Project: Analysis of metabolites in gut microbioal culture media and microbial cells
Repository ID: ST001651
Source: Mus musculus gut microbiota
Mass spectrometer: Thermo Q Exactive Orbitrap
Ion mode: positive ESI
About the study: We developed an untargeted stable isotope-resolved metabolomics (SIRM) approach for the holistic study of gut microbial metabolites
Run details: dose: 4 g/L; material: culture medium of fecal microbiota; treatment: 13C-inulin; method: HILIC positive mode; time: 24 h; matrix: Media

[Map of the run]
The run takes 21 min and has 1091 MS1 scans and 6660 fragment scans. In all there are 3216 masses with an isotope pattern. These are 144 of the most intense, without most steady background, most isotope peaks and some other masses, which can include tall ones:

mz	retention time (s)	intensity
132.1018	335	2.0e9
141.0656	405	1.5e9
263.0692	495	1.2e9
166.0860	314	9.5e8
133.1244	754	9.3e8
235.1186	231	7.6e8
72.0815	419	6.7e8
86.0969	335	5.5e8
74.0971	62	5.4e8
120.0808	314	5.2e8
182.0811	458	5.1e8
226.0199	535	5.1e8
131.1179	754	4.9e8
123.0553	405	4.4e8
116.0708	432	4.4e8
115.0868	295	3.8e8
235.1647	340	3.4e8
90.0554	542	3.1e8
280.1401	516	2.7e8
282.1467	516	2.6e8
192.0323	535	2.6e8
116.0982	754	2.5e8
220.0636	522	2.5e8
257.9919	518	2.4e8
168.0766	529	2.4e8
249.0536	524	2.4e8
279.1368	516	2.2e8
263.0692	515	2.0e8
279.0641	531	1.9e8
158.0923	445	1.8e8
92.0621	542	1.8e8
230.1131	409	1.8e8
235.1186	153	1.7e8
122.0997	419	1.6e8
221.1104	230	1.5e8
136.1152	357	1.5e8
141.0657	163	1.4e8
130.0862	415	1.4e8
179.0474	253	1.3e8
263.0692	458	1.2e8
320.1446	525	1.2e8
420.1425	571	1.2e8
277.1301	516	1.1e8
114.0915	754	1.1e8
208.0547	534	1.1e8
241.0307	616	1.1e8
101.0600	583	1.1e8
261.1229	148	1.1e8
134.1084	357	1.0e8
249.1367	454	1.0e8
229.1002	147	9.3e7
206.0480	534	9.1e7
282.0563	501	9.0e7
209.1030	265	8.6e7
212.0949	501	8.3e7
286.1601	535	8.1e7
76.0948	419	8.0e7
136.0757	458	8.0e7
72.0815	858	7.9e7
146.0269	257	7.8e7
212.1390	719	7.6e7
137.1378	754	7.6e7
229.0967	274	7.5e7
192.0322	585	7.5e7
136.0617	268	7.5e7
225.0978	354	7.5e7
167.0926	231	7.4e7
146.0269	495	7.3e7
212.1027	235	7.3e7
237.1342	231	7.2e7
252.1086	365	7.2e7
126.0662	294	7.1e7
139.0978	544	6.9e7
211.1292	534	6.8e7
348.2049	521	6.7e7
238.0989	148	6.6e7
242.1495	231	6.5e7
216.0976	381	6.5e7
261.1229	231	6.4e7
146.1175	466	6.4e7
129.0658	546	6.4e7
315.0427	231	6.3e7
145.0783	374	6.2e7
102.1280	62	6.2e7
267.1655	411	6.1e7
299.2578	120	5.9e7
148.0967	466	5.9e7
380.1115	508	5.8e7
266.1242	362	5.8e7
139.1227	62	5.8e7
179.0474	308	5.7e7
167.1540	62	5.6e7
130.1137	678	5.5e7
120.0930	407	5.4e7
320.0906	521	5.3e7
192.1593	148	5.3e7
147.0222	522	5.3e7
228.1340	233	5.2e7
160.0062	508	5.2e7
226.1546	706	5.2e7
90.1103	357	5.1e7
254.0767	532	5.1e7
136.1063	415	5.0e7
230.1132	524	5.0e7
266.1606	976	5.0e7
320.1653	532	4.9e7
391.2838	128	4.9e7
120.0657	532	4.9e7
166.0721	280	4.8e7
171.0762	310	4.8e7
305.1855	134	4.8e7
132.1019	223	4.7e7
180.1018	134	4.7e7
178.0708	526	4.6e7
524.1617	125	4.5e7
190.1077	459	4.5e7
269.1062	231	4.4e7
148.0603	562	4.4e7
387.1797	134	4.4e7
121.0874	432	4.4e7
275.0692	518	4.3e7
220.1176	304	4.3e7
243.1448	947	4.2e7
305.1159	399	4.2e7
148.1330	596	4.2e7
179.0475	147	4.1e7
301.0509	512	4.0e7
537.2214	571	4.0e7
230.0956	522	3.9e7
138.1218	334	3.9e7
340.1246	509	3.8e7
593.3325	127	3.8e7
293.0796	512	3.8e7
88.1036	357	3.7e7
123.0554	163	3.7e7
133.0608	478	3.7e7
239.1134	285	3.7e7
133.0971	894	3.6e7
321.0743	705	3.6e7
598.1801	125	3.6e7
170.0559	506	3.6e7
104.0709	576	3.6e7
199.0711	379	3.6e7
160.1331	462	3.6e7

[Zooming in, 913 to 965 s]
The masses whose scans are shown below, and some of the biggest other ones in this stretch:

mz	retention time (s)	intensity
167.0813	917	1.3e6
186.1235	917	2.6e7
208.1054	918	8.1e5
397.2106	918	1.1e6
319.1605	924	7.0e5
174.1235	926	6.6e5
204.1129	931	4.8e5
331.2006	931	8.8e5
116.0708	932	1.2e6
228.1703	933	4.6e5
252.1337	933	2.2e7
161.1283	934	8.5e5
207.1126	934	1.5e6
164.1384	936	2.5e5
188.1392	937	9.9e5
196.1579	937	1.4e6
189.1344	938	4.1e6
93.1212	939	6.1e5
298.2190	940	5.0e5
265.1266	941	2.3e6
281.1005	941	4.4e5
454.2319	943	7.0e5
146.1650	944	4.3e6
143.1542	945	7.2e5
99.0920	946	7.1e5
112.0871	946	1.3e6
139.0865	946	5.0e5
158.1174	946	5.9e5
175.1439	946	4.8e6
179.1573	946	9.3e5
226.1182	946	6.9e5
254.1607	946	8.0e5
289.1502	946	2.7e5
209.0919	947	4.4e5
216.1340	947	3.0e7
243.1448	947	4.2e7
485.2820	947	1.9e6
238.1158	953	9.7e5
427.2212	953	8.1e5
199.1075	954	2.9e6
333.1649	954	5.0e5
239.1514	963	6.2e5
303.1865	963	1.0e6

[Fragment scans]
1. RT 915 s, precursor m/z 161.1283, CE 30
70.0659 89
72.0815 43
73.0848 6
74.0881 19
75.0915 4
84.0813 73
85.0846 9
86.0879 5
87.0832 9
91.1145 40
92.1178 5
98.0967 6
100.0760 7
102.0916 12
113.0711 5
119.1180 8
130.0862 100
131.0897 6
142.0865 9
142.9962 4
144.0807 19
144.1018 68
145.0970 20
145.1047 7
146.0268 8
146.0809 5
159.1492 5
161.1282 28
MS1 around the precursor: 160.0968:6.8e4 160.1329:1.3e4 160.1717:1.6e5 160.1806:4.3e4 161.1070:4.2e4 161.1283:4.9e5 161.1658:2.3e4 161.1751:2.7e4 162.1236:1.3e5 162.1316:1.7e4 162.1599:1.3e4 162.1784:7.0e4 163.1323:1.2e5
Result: The ion is C7H17N2O2+. Confidence 1.00. Likely class: Carboxylic acids and derivatives.
Peak assignments: m/z 70.0659 C4H8N+ loss of C3H9NO2; m/z 72.0815 C4H10N+ loss of C3H7NO2; m/z 84.0813 C5H10N+ loss of C2H7NO2; m/z 98.0967 C6H12N+ loss of CH5NO2; m/z 100.0760 C5H10NO+ loss of C2H7NO; m/z 102.0916 C5H12NO+ loss of C2H5NO; m/z 113.0711 C5H9N2O+; m/z 119.1180 C5H15N2O+ loss of C2H2O; m/z 130.0862 C6H12NO2+ loss of CH5N; m/z 144.1018 C7H14NO2+ loss of NH3; m/z 145.0970 C6H13N2O2+ loss of CH4; m/z 161.1282 C7H17N2O2+ (precursor)

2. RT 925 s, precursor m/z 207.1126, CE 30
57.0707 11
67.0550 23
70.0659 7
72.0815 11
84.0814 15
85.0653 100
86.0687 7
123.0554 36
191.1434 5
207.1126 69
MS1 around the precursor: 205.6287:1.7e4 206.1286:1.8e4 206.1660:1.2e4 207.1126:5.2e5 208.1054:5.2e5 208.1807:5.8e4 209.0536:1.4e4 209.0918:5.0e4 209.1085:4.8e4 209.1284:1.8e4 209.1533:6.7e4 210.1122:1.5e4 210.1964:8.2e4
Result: The ion is C11H15N2O2+. Confidence 0.99.
Chance of each structure for C11H14N2O2 [M+H]+: 0.12 N-(oxolan-2-ylmethyl)pyridine-2-carboxamide, O=C(NCC1CCCO1)c1ccccn1; 0.88 none of these
Peak assignments: m/z 57.0707 C4H9+; m/z 67.0550 C5H7+; m/z 70.0659 C4H8N+; m/z 72.0815 C4H10N+; m/z 84.0814 C5H10N+; m/z 85.0653 C5H9O+; m/z 123.0554 C6H7N2O+ loss of C5H8O; m/z 207.1126 C11H15N2O2+ (precursor)

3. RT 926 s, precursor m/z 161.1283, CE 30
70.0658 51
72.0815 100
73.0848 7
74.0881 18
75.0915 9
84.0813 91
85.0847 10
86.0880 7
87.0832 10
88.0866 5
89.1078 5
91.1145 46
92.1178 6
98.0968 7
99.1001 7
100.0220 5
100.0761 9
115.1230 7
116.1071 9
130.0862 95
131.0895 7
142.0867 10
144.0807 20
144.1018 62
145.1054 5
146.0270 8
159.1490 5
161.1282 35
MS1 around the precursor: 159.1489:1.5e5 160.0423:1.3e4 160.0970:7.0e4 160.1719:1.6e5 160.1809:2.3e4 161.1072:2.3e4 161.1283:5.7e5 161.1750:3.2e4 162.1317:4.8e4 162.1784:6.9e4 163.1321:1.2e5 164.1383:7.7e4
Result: The ion is C7H17N2O2+. Confidence 1.00. Likely class: Carboxylic acids and derivatives.
Peak assignments: m/z 70.0658 C4H8N+ loss of C3H9NO2; m/z 72.0815 C4H10N+ loss of C3H7NO2; m/z 84.0813 C5H10N+ loss of C2H7NO2; m/z 89.1078 C4H13N2+ loss of C3H4O2; m/z 98.0968 C6H12N+ loss of CH5NO2; m/z 100.0761 C5H10NO+ loss of C2H7NO; m/z 115.1230 C6H15N2+ loss of CH2O2; m/z 116.1071 C6H14NO+ loss of CH3NO; m/z 130.0862 C6H12NO2+ loss of CH5N; m/z 144.1018 C7H14NO2+ loss of NH3; m/z 161.1282 C7H17N2O2+ (precursor)

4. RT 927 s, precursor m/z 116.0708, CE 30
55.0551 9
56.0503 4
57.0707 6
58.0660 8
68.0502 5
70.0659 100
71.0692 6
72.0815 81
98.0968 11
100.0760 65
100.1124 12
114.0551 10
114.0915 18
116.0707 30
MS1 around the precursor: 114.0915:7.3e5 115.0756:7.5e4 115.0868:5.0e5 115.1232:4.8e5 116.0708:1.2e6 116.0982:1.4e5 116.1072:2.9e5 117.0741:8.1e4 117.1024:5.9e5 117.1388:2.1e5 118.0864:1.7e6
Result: C5H10NO2+; most likely C5H9NO2 as [M+H]+. No structure assigned. Confidence 0.94.
Peak assignments: m/z 55.0551 C4H7+ loss of CH3NO2; m/z 56.0503 C3H6N+ loss of C2H4O2; m/z 57.0707 C4H9+ loss of CHNO2; m/z 58.0660 C3H8N+ loss of C2H2O2; m/z 68.0502 C4H6N+ loss of CH4O2; m/z 70.0659 C4H8N+ loss of CH2O2; m/z 72.0815 C4H10N+ loss of CO2; m/z 116.0707 C5H10NO2+ (precursor)

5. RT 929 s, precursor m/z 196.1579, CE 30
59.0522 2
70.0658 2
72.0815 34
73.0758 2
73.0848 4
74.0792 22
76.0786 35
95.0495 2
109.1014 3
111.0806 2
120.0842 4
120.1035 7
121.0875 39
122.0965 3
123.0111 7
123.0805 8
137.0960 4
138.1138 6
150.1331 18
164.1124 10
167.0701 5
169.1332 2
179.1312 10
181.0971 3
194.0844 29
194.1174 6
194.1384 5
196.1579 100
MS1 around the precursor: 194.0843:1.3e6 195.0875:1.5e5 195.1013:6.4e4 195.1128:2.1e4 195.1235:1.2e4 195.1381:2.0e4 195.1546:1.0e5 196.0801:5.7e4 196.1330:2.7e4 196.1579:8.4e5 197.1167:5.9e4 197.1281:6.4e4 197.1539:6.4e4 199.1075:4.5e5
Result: Mass differences fit NH3 to 179.1312. By mass alone: 137.0960 C9H13O+, 123.0805 C8H11O+, 122.0965 C8H12N+.

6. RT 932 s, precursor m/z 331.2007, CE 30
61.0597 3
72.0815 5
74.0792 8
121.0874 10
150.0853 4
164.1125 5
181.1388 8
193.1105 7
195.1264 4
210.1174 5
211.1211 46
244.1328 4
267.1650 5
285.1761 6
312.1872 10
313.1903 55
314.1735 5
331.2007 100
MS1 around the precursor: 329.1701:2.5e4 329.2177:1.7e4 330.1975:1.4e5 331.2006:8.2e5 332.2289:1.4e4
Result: Mass differences fit H2O to 313.1903. Tentative formulas, best first: C19H27N2O3+, score 0.97. Top candidate: [M+H]+ of C19H26N2O3. If C19H27N2O3+: assigned ions: 313.1903 C19H25N2O2+, 244.1328 C15H18NO2+, 72.0815 C4H10N+.

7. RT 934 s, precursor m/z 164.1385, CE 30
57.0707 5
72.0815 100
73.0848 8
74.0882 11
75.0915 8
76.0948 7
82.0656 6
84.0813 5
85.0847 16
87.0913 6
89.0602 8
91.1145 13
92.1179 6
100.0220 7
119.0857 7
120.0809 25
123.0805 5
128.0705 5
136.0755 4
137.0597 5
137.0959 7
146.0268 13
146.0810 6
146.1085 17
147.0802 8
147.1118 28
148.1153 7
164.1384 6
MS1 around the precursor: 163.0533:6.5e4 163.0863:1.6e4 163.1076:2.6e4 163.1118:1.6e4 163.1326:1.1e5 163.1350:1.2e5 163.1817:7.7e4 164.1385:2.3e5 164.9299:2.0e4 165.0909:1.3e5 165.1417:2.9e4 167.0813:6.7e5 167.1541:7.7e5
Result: Mass differences fit NH3 to 147.1118. By mass alone: 89.0602 C4H9O2+, 87.0913 C4H11N2+, 75.0915 C3H11N2+, 72.0815 C4H10N+.

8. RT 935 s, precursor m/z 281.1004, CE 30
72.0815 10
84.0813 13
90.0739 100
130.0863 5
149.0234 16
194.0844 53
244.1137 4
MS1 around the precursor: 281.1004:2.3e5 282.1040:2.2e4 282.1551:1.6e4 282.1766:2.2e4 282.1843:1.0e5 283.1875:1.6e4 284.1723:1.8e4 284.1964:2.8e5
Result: The ion is C10H18KN4O3+. This ion alone may not settle the call. Some main peaks are unassigned, so the spectrum may be mixed.

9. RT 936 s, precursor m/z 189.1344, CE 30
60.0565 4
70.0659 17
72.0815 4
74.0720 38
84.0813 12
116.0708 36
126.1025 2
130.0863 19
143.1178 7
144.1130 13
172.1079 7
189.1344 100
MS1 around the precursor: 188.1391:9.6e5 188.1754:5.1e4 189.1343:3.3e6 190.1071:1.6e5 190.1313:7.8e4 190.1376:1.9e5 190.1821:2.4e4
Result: Tentative: Targinine (C7H16N4O2, [M+H]+), CNC(=N)NCCCC(N)C(=O)O, or a close isomer. Class: Carboxylic acids and derivatives.
Peak assignments: m/z 70.0659 C4H8N+; m/z 72.0815 C4H10N+; m/z 116.0708 C5H10NO2+ loss of C2H7N3; m/z 126.1025 C6H12N3+ loss of CH5NO2; m/z 144.1130 C6H14N3O+ loss of CH3NO; m/z 172.1079 C7H14N3O2+ loss of NH3; m/z 189.1344 C7H17N4O2+ (precursor)

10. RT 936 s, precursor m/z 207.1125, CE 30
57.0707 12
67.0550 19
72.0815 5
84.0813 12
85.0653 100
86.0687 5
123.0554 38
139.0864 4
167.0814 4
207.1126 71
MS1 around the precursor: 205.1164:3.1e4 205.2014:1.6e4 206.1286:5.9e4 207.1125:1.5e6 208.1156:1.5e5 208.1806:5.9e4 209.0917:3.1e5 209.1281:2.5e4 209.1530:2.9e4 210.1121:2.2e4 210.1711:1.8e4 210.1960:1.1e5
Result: The ion is C11H15N2O2+. Confidence 0.99.
Peak assignments: m/z 57.0707 C4H9+; m/z 67.0550 C5H7+; m/z 72.0815 C4H10N+; m/z 84.0813 C5H10N+; m/z 85.0653 C5H9O+; m/z 123.0554 C6H7N2O+ loss of C5H8O; m/z 139.0864 C7H11N2O+ loss of C4H4O; m/z 167.0814 C8H11N2O2+ loss of C3H4; m/z 207.1126 C11H15N2O2+ (precursor)

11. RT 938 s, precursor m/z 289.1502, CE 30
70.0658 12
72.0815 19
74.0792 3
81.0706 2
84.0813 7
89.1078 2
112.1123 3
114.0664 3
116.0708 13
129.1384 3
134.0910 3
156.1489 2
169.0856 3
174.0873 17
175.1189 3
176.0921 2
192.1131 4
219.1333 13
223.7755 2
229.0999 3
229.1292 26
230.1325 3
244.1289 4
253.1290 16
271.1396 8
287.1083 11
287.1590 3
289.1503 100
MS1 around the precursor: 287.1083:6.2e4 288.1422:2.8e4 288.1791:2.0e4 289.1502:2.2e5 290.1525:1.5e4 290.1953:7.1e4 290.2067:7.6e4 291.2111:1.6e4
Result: Best ion formula, uncertain: C11H21N4O5+. The call may need more than this one scan. Confidence 0.79.
Peak assignments: m/z 70.0658 C4H8N+; m/z 72.0815 C4H10N+; m/z 81.0706 C6H9+; m/z 84.0813 C5H10N+; m/z 89.1078 C4H13N2+; m/z 112.1123 C7H14N+; m/z 114.0664 C4H8N3O+; m/z 116.0708 C5H10NO2+; m/z 129.1384 C7H17N2+; m/z 156.1489 C8H18N3+; m/z 169.0856 C9H13O3+; m/z 174.0873 C6H12N3O3+; m/z 175.1189 C6H15N4O2+; m/z 192.1131 C10H14N3O+; m/z 219.1333 C9H19N2O4+ loss of C2H2N2O; m/z 229.1292 C9H17N4O3+ loss of C2H4O2; m/z 244.1289 C10H18N3O4+ loss of CH3NO; m/z 253.1290 C11H17N4O3+ loss of 2 H2O; m/z 271.1396 C11H19N4O4+ loss of H2O; m/z 289.1503 C11H21N4O5+ (precursor)

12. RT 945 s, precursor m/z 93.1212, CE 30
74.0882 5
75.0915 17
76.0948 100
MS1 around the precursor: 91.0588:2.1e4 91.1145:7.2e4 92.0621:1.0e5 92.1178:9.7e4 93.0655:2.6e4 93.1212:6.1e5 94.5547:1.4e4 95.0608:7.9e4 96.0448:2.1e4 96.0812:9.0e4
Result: Mass differences fit NH3 to 76.0948.

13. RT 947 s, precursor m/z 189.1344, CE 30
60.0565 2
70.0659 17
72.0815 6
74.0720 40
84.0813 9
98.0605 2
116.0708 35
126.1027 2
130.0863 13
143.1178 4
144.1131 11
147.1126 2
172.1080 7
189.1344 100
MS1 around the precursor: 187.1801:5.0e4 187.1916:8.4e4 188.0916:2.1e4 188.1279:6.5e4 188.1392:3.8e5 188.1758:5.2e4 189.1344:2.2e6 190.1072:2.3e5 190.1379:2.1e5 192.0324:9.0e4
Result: Formula C7H16N4O2, ion [M+H]+. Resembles Targinine (CNC(=N)NCCCC(N)C(=O)O) but not peak for peak; possibly an isomer. Belongs to Organic acids and derivatives > Carboxylic acids and derivatives.
Peak assignments: m/z 70.0659 C4H8N+; m/z 72.0815 C4H10N+; m/z 116.0708 C5H10NO2+ loss of C2H7N3; m/z 126.1027 C6H12N3+ loss of CH5NO2; m/z 144.1131 C6H14N3O+ loss of CH3NO; m/z 172.1080 C7H14N3O2+ loss of NH3; m/z 189.1344 C7H17N4O2+ (precursor)

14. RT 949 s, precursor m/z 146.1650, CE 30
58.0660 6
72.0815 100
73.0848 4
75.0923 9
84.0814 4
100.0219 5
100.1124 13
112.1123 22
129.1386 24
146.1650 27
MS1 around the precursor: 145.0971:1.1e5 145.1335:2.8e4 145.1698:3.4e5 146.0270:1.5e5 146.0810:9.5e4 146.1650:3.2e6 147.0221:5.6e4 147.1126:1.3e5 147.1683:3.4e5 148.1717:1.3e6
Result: C7H19N3, seen as [M+H]+. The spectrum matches spermidine, NCCCCNCCCN (MSI level 2). Belongs to Organic nitrogen compounds / Organonitrogen compounds.
Peak assignments: m/z 58.0660 C3H8N+ loss of C4H12N2; m/z 72.0815 C4H10N+ (*CCCCN); m/z 75.0923 C3H11N2+ loss of C4H9N; m/z 129.1386 C7H17N2+ loss of NH3; m/z 146.1650 C7H20N3+ (precursor)

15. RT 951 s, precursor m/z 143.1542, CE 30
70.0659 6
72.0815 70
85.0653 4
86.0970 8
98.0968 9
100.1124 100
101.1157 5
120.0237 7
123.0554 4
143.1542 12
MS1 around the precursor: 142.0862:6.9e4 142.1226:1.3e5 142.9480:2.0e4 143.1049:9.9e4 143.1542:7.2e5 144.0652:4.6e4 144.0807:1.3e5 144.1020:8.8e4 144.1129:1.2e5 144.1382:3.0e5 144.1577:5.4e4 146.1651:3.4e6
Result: The ion is C8H19N2+. Confidence 0.99.
Peak assignments: m/z 70.0659 C4H8N+ loss of C4H11N; m/z 72.0815 C4H10N+ loss of C4H9N; m/z 86.0970 C5H12N+ loss of C3H7N; m/z 98.0968 C6H12N+ loss of C2H7N; m/z 100.1124 C6H14N+ loss of C2H5N; m/z 143.1542 C8H19N2+ (precursor)

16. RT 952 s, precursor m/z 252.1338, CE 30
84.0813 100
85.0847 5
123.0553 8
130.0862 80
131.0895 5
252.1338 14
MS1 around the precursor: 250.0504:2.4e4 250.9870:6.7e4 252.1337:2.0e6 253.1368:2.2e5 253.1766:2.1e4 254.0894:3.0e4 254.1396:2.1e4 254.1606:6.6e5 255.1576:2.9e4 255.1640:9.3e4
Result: Ion C12H18N3O3+; neutral C12H17N3O3, RDBE 6; structure open.
Peak assignments: m/z 84.0813 C5H10N+; m/z 123.0553 C6H7N2O+; m/z 130.0862 C6H12NO2+; m/z 252.1338 C12H18N3O3+ (precursor)

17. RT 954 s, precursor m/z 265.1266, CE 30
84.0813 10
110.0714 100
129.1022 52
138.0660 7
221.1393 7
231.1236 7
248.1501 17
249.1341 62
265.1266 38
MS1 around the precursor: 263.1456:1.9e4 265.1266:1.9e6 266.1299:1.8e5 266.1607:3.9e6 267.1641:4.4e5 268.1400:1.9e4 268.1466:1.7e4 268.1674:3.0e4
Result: This mass peaks at the same time as that of scan 8, and together they fit one molecule, C10H18N4O3, as [M+K]+ there and [M+Na]+ here. The ion is then C10H18N4NaO3+.
Peak assignments: m/z 84.0813 C5H10N+; m/z 110.0714 C5H8N3+; m/z 129.1022 C6H13N2O+; m/z 138.0660 C6H8N3O+; m/z 265.1266 C10H18N4NaO3+ (precursor)

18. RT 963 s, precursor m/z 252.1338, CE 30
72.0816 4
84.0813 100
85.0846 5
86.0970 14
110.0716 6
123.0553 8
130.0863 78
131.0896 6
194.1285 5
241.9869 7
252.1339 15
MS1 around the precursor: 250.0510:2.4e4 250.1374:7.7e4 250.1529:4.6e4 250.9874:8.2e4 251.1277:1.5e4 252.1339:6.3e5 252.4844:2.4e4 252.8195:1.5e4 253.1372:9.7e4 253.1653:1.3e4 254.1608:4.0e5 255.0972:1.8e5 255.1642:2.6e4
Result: Formula only (level 4): C12H17N3O3, [M+H]+.
Peak assignments: m/z 72.0816 C4H10N+; m/z 84.0813 C5H10N+; m/z 86.0970 C5H12N+; m/z 110.0716 C5H8N3+; m/z 123.0553 C6H7N2O+; m/z 130.0863 C6H12NO2+; m/z 194.1285 C10H16N3O+ loss of C2H2O2; m/z 252.1339 C12H18N3O3+ (precursor)

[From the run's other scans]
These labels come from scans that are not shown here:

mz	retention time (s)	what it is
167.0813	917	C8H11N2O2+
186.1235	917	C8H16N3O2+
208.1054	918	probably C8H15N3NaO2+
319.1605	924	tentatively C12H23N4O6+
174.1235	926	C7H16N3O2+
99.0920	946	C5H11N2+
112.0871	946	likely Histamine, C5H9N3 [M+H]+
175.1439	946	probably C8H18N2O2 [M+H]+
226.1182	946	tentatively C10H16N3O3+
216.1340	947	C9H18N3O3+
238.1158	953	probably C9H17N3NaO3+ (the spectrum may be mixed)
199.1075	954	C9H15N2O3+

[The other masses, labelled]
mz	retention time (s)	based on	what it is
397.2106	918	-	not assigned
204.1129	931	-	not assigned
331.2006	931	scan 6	not assigned
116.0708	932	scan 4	probably C5H9NO2 [M+H]+
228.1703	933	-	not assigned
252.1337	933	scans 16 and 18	probably C12H17N3O3 [M+H]+
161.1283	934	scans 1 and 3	C7H17N2O2+
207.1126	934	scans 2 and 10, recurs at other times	C11H15N2O2+ (perhaps background, or a peak's tail)
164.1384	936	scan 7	not assigned
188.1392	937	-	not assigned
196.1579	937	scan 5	not assigned
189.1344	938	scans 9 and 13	tentatively Targinine or an isomer, C7H16N4O2 [M+H]+
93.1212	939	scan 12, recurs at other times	not assigned (perhaps background, or a peak's tail)
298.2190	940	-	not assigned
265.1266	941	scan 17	probably C10H18N4NaO3+, which with 243.1448, 281.1005 and 485.2820 fits [M+Na]+ of C10H18N4O3
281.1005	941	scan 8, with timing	probably [M+K]+ of the molecule that gives 265.1266 (C10H18N4O3)
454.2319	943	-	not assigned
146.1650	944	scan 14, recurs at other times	putatively spermidine, C7H19N3 [M+H]+ (perhaps background, or a peak's tail)
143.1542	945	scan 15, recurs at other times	C8H19N2+ (perhaps background, or a peak's tail)
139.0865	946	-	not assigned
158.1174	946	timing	probably [M+H-NH3]+ of the molecule that gives 175.1439 (C8H18N2O2)
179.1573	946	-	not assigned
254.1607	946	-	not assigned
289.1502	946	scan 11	tentatively C11H21N4O5+
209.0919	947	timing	probably [M+H-NH3]+ of the molecule that gives 226.1182 (tentatively C10H15N3O3)
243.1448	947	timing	probably [M+H]+ of the molecule that gives 265.1266 (C10H18N4O3)
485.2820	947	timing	probably [2M+H]+ of the molecule that gives 265.1266 (C10H18N4O3)
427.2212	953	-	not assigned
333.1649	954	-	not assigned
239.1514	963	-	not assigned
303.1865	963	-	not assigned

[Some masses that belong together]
- At 941 s, 4 masses probably come from one molecule, C10H18N4O3: 265.1266 [M+Na]+, 243.1448 [M+H]+, 281.1005 [M+K]+ and 485.2820 [2M+H]+.
- At 946 s, 2 masses probably come from one molecule, C8H18N2O2: 175.1439 [M+H]+ and 158.1174 [M+H-NH3]+.
- At 946 s, 2 masses probably come from one molecule, C10H15N3O3: 226.1182 [M+H]+ and 209.0919 [M+H-NH3]+.